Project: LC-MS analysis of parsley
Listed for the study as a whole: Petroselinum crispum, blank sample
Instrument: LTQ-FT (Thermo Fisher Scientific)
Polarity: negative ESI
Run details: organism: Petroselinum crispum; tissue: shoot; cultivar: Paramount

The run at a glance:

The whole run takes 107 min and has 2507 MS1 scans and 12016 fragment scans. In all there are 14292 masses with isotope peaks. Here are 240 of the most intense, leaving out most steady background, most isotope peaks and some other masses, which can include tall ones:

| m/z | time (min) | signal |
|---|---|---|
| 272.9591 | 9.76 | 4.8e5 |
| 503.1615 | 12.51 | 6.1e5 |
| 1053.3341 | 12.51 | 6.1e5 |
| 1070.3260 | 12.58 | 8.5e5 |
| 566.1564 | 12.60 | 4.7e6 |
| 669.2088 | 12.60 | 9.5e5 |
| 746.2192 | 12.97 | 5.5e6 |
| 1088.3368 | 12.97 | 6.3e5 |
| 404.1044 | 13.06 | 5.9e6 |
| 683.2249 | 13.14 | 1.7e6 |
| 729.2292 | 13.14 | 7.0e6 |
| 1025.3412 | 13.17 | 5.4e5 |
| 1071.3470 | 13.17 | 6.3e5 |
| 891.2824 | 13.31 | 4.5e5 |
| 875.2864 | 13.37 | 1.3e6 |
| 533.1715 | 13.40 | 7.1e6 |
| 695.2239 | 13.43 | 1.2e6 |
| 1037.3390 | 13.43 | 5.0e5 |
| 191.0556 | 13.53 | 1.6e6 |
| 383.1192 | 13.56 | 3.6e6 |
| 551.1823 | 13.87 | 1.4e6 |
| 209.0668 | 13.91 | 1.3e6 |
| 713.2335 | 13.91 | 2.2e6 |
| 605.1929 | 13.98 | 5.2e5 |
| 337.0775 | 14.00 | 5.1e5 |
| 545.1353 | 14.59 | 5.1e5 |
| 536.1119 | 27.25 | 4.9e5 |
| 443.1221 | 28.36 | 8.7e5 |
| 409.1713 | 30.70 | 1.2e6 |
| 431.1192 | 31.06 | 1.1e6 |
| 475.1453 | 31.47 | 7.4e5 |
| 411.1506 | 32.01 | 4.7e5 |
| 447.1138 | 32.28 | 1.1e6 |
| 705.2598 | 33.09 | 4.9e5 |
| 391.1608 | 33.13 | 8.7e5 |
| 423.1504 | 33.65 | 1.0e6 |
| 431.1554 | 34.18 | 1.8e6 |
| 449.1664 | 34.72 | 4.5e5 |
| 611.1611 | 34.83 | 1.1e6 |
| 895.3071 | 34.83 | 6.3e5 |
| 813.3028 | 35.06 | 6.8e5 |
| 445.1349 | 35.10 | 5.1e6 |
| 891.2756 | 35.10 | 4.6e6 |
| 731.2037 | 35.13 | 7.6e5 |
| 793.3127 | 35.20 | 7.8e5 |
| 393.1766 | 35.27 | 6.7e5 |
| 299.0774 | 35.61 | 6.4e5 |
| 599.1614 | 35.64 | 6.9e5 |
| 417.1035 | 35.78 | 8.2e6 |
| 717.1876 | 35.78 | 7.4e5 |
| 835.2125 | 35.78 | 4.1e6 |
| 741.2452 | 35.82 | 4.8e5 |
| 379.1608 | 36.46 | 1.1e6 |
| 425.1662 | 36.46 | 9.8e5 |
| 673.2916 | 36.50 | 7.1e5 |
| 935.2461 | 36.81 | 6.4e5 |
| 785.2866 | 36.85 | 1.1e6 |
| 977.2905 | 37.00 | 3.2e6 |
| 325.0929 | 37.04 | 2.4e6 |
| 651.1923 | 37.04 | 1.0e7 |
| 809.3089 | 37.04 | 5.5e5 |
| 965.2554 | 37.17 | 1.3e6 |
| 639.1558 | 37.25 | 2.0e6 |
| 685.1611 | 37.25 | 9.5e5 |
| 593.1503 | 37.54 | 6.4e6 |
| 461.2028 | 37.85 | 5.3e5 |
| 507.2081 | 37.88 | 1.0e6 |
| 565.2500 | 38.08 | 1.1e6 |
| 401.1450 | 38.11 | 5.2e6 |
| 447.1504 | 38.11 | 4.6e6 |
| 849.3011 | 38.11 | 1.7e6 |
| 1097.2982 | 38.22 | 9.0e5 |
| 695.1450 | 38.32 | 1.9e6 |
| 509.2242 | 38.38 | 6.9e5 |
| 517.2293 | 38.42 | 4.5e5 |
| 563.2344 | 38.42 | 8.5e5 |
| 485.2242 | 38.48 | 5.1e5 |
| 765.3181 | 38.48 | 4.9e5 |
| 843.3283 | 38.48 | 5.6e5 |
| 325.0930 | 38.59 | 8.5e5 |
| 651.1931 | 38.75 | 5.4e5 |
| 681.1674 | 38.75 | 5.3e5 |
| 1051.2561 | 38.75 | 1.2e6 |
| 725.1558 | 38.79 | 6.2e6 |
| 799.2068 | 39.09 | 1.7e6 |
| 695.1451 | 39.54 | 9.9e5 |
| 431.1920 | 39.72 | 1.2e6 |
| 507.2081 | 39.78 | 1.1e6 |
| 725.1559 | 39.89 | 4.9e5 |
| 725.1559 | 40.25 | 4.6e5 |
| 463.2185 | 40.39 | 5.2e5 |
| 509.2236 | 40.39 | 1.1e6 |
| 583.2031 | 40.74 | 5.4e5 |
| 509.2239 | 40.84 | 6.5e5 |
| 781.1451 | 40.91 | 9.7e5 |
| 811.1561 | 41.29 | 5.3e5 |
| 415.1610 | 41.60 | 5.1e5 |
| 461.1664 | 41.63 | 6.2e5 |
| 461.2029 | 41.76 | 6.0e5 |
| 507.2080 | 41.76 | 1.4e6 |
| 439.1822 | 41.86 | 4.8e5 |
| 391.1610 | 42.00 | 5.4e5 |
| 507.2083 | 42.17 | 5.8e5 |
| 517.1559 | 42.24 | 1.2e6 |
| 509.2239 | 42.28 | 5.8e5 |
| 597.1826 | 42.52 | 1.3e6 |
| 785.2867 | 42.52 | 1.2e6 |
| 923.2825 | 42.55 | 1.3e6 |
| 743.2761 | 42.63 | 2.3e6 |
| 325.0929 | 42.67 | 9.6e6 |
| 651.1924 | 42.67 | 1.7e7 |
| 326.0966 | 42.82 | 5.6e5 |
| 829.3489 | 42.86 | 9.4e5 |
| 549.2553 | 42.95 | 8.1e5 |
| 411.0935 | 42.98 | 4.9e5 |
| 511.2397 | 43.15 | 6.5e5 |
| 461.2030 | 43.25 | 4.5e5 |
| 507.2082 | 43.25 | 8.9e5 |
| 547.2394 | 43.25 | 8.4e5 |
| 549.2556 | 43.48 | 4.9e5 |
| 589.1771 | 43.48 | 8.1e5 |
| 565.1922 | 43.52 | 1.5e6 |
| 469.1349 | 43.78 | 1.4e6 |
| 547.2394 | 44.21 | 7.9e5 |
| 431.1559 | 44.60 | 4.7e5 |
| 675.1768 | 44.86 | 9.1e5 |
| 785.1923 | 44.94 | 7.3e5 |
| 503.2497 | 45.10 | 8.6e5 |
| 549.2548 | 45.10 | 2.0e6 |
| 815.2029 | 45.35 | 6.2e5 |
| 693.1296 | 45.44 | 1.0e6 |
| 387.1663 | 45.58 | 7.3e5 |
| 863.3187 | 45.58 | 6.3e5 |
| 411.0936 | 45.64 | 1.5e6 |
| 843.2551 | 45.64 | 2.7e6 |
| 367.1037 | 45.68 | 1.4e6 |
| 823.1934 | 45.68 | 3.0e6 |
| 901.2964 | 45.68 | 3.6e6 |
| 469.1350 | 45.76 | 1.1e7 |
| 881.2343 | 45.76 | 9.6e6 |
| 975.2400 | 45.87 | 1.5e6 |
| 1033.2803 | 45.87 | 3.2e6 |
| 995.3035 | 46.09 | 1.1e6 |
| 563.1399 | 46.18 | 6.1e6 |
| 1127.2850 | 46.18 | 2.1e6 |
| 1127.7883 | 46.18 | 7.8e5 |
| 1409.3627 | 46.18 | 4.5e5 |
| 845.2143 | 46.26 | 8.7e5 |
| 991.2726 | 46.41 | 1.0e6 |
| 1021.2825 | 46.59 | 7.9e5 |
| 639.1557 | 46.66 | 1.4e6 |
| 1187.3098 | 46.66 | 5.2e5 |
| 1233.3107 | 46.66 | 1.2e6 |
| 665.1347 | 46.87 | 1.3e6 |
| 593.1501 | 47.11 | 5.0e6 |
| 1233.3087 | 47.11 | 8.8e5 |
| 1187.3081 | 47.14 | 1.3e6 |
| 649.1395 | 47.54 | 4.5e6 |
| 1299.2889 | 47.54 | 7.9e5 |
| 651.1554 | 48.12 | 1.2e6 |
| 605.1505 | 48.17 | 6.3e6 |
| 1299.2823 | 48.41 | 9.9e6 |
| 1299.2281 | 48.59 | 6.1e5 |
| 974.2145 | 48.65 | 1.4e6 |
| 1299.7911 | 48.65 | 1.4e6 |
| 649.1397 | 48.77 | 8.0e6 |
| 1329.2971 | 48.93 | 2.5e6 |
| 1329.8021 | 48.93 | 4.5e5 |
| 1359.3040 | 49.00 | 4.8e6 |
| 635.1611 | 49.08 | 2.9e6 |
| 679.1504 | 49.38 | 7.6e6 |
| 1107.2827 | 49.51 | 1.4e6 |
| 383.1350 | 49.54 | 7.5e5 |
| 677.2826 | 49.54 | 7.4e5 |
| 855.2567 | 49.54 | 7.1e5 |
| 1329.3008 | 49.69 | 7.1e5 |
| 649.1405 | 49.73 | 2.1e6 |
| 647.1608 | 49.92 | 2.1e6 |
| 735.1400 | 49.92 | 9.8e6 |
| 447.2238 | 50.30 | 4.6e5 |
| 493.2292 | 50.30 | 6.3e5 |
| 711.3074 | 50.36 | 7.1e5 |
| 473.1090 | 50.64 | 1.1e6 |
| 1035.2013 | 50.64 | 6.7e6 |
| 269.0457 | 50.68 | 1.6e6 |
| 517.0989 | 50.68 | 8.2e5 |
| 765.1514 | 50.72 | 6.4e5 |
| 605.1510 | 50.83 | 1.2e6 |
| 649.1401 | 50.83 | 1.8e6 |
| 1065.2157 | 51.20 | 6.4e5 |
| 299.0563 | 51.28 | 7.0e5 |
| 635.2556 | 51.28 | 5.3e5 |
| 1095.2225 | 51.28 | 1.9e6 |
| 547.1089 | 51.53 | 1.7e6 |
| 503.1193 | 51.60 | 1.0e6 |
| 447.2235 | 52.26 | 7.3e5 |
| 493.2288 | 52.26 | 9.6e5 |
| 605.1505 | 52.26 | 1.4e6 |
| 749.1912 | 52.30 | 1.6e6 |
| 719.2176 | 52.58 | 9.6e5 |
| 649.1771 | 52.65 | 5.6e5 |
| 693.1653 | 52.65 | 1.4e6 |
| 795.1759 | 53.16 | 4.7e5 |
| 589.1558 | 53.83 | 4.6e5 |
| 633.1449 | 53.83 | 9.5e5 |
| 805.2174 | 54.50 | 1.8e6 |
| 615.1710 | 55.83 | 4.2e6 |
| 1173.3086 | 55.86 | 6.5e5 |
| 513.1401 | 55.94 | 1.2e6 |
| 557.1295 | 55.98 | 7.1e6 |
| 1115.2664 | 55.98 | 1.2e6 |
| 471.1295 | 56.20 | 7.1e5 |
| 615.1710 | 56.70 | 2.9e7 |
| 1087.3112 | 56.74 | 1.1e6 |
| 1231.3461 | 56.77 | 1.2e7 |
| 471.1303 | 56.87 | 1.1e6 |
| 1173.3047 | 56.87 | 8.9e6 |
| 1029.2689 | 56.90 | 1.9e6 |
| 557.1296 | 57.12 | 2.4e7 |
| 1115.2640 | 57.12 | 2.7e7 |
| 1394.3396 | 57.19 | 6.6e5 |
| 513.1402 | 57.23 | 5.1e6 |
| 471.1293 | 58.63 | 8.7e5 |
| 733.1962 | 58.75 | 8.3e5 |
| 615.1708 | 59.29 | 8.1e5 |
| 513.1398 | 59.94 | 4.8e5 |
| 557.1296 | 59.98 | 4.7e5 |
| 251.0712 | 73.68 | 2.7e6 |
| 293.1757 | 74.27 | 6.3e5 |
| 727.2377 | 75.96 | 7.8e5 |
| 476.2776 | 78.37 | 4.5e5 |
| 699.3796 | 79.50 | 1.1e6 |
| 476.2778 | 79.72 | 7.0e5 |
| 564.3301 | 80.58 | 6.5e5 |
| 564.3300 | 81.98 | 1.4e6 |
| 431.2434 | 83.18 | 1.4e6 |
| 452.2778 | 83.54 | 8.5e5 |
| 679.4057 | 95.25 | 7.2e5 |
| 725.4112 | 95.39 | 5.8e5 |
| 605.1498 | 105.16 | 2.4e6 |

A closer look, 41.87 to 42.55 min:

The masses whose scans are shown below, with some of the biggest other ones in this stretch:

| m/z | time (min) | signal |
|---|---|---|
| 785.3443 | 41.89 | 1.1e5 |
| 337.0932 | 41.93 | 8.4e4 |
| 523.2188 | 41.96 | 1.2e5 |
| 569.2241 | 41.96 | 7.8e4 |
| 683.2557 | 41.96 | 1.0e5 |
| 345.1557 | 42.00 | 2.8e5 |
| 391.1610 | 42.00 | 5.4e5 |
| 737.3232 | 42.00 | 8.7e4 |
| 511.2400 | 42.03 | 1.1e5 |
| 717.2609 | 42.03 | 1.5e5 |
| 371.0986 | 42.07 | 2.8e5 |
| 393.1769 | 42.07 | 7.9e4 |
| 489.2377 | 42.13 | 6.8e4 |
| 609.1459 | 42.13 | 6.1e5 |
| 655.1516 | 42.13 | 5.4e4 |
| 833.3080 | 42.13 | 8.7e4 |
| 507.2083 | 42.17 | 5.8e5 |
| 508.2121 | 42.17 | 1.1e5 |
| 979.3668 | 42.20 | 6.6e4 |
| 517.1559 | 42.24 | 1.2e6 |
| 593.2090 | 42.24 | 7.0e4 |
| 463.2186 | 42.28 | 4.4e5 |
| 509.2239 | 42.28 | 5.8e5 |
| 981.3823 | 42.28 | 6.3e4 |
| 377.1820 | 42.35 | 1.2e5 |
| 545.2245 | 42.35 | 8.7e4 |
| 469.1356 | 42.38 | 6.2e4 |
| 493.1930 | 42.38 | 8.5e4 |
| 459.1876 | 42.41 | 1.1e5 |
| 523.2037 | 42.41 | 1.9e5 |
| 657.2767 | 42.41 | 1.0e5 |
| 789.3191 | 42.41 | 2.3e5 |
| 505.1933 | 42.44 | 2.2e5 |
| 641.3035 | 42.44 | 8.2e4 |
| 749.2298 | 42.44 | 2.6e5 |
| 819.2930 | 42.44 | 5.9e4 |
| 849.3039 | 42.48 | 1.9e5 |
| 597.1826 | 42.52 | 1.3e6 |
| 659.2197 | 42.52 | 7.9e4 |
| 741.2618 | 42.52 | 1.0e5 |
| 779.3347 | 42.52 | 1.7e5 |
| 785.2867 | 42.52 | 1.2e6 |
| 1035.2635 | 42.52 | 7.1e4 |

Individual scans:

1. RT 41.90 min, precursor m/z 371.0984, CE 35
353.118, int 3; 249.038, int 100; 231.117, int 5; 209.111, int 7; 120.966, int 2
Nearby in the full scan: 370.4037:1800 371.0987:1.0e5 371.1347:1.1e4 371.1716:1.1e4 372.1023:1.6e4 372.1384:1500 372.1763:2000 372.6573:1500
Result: Tentative composition C16H19O10-. Another ion of the same compound would help confirm this. Much of the strong signal is not assigned to this ion.

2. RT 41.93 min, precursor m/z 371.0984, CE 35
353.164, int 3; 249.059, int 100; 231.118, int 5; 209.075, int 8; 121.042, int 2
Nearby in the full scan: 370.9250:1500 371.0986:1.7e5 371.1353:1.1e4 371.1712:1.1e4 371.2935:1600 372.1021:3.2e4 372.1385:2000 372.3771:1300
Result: Tentative composition C16H19O10-. Another ion of the same compound would help confirm this. Much of the strong signal is not assigned to this ion.

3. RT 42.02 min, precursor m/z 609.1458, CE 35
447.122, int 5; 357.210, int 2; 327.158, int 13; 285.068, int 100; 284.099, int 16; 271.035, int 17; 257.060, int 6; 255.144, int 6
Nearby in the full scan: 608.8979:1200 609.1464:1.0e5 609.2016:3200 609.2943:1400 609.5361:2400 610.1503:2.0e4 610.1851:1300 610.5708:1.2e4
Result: Tentative composition C27H29O16-. A better scan would help confirm this. Much of the strong signal is not assigned to this ion.

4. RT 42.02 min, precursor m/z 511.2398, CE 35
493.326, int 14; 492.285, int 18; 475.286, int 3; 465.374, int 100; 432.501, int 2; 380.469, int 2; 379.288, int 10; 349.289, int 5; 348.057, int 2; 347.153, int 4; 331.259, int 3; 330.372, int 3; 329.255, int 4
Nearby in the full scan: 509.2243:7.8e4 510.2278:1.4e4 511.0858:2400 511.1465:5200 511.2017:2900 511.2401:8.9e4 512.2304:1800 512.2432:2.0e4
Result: Tentative composition C22H39O13-. A better scan would help confirm this. Much of the strong signal is not assigned to this ion.

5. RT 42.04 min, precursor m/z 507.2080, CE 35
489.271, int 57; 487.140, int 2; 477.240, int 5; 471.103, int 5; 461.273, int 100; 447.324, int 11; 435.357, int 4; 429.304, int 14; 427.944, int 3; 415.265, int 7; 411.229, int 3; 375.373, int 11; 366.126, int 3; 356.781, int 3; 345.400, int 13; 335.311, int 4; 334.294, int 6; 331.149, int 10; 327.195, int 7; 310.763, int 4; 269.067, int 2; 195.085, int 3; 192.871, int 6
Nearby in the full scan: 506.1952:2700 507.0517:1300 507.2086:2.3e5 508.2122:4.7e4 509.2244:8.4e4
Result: Tentative composition C22H35O13-. Much of the strong signal is not assigned to this ion.

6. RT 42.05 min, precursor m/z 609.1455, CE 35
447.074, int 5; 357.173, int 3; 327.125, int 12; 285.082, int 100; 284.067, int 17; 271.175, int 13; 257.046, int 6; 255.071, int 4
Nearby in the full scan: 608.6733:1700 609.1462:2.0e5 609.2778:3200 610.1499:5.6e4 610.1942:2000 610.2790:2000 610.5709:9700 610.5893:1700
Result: Tentative composition C27H29O16-. (p = 0.86).
Fragment ions: 447.074 C24H15O9- | 327.125 C19H19O5- | 285.082 C9H17O10- | 257.046 C14H9O5- | 255.071 C8H15O9-

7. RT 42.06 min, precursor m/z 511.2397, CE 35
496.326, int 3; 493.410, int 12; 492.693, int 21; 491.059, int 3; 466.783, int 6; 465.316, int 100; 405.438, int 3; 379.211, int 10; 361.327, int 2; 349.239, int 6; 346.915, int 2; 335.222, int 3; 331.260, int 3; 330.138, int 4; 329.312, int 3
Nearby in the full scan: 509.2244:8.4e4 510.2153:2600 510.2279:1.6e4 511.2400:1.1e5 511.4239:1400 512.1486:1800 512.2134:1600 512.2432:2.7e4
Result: Tentative composition C22H39O13-. A better scan would help confirm this. Much of the strong signal is not assigned to this ion.

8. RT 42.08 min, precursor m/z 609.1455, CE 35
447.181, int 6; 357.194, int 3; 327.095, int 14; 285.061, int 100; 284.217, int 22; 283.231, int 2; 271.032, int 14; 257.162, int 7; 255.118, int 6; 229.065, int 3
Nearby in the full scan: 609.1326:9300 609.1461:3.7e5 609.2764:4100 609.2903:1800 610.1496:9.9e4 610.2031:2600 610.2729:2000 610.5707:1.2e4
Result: Tentative composition C27H29O16-. (p = 0.83).
Fragment ions: 327.095 C11H19O11- | 285.061 C12H13O8- | 255.118 C20H15-

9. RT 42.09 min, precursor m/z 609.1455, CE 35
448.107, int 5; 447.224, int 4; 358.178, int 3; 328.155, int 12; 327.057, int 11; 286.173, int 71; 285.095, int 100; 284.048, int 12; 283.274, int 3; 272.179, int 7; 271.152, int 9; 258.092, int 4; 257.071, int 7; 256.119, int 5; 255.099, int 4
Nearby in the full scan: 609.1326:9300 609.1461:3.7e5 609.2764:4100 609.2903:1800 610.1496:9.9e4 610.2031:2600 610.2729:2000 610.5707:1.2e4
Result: Tentative composition C27H29O16-. A better scan would help confirm this.

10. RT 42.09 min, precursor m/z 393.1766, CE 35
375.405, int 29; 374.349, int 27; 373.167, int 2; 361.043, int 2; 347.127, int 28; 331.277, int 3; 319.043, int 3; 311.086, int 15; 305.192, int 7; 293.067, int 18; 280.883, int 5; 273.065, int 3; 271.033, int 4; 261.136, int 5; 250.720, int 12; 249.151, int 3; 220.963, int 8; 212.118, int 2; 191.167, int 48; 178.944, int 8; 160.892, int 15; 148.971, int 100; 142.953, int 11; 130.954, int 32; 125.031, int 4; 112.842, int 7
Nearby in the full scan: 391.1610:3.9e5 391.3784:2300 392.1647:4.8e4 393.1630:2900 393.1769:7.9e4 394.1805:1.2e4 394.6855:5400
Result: Tentative composition C17H29O10-. Another ion of the same compound would help confirm this. Much of the strong signal is not assigned to this ion.

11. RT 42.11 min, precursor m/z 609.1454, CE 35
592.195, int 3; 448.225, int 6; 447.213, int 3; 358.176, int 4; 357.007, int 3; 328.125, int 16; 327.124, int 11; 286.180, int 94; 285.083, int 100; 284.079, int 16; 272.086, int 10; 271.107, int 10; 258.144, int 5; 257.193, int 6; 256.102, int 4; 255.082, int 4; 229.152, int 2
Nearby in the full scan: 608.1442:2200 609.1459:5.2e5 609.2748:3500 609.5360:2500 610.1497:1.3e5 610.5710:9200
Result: Ion formula C27H29O16-; adduct and structure open.

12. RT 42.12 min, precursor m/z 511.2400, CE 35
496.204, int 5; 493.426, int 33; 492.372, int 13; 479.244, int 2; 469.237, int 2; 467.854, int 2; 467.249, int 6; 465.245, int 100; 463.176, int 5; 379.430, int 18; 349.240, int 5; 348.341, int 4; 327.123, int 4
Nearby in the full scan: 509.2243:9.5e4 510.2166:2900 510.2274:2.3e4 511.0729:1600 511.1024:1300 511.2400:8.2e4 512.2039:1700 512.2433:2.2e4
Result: Tentative composition C22H39O13-. A better scan would help confirm this. Much of the strong signal is not assigned to this ion.

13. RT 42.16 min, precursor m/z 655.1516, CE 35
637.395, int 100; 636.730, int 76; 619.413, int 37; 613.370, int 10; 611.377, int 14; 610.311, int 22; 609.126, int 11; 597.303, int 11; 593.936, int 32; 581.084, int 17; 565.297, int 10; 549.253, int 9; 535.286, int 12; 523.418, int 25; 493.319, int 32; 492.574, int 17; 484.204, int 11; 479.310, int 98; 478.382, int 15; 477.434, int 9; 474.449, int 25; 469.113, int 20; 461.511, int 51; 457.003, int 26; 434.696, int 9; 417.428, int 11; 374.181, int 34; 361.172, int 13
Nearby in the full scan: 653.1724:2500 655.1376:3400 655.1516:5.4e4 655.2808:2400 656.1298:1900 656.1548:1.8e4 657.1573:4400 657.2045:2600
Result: Tentative composition C28H31O18-. Much of the strong signal is not assigned to this ion.

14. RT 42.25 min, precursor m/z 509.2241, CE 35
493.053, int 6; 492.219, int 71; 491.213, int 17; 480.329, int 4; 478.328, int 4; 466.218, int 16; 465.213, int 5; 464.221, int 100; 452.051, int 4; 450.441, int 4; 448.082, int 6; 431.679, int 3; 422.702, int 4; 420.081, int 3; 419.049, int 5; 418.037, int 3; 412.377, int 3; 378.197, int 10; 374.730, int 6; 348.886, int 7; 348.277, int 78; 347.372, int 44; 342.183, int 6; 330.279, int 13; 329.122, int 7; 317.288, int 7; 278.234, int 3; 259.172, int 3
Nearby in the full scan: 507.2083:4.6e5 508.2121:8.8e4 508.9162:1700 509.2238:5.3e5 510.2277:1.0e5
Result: Precursor loses H2O to 491.213, HNCO to 466.218. No formula scored well. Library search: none.

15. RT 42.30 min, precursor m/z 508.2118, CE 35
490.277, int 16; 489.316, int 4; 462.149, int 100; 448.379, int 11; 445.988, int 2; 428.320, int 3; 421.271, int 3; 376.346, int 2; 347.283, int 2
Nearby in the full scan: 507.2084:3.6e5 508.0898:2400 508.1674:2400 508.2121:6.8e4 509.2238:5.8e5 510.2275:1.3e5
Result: Ranked ion formulas (unconfirmed): C32H30NO5-, score 0.13. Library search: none.

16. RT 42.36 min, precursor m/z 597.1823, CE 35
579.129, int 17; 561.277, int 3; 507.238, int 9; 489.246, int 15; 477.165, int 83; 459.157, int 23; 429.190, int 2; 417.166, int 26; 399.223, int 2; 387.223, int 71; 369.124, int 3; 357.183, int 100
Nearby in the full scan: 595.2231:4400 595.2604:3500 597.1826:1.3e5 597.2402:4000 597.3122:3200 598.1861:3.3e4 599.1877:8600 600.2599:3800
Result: Tentative composition C27H33O15-. A better scan would help confirm this.

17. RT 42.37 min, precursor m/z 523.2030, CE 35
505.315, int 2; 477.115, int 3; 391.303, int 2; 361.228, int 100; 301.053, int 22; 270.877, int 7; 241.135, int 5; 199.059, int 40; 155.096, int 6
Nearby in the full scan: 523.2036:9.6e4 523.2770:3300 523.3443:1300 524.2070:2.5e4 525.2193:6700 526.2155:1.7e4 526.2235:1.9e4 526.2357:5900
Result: Tentative composition C22H35O14-. Another ion of the same compound would help confirm this. Much of the strong signal is not assigned to this ion.

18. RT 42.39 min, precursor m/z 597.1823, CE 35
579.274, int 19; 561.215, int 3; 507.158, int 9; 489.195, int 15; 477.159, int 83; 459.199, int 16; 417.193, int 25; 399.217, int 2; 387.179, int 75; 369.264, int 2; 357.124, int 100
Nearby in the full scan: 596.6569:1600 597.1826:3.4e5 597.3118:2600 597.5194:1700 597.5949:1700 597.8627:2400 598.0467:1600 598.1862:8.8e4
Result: Tentative composition C27H33O15-. A better scan would help confirm this.

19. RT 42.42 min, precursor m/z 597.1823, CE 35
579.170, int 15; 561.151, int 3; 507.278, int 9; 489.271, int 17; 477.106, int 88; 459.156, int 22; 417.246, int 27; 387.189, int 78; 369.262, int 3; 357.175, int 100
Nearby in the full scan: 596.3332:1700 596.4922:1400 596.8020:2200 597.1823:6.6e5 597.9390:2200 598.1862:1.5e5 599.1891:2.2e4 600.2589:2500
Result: Tentative composition C27H33O15-. A better scan would help confirm this.

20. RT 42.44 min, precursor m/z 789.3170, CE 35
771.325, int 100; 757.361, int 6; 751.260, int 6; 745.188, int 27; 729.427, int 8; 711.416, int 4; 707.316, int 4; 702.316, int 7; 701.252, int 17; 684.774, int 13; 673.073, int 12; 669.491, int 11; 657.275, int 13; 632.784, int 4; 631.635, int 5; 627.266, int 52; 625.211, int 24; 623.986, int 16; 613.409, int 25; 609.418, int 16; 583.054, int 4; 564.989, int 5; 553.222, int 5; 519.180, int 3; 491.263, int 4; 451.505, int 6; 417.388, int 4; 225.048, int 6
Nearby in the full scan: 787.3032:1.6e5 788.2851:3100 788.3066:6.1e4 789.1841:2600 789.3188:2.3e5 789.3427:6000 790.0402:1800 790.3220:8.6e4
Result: Precursor loses C5H8O4 to 657.275, C6H10O5 to 627.266. No formula scored well. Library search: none.

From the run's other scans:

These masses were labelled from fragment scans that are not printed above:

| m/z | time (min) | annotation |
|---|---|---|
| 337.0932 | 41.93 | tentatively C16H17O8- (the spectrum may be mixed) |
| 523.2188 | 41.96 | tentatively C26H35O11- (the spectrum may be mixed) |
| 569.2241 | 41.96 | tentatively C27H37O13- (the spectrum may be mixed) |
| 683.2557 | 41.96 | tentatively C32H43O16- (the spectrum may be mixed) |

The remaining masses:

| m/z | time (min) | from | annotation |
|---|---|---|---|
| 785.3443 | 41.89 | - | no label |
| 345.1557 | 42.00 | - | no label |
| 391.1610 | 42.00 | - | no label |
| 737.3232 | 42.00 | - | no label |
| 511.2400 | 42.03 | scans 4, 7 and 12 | tentatively C22H39O13- (the spectrum may be mixed) |
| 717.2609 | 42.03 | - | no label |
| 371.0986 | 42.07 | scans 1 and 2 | tentatively C16H19O10- (the spectrum may be mixed) |
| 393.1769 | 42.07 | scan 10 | tentatively C17H29O10- (the spectrum may be mixed) |
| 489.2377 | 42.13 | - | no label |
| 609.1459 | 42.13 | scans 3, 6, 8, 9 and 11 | tentatively C27H29O16- (the spectrum may be mixed) |
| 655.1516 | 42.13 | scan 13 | tentatively C28H31O18- (the spectrum may be mixed) |
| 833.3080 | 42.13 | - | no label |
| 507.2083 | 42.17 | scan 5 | tentatively C22H35O13- (the spectrum may be mixed) |
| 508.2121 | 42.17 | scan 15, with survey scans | probably an isotope peak of 507.2083 |
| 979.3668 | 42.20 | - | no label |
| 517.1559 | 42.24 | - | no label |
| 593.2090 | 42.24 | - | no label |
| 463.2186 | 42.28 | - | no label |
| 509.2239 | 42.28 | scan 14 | no label |
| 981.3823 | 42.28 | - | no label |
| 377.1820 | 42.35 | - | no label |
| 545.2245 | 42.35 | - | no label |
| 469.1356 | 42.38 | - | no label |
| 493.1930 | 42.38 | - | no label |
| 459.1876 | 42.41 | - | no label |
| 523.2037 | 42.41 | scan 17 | tentatively C22H35O14- (the spectrum may be mixed) |
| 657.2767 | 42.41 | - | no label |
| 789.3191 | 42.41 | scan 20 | no label |
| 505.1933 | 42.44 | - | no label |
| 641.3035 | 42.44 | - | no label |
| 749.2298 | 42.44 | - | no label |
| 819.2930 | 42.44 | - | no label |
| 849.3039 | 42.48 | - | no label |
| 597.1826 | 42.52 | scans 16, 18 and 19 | tentatively C27H33O15- |
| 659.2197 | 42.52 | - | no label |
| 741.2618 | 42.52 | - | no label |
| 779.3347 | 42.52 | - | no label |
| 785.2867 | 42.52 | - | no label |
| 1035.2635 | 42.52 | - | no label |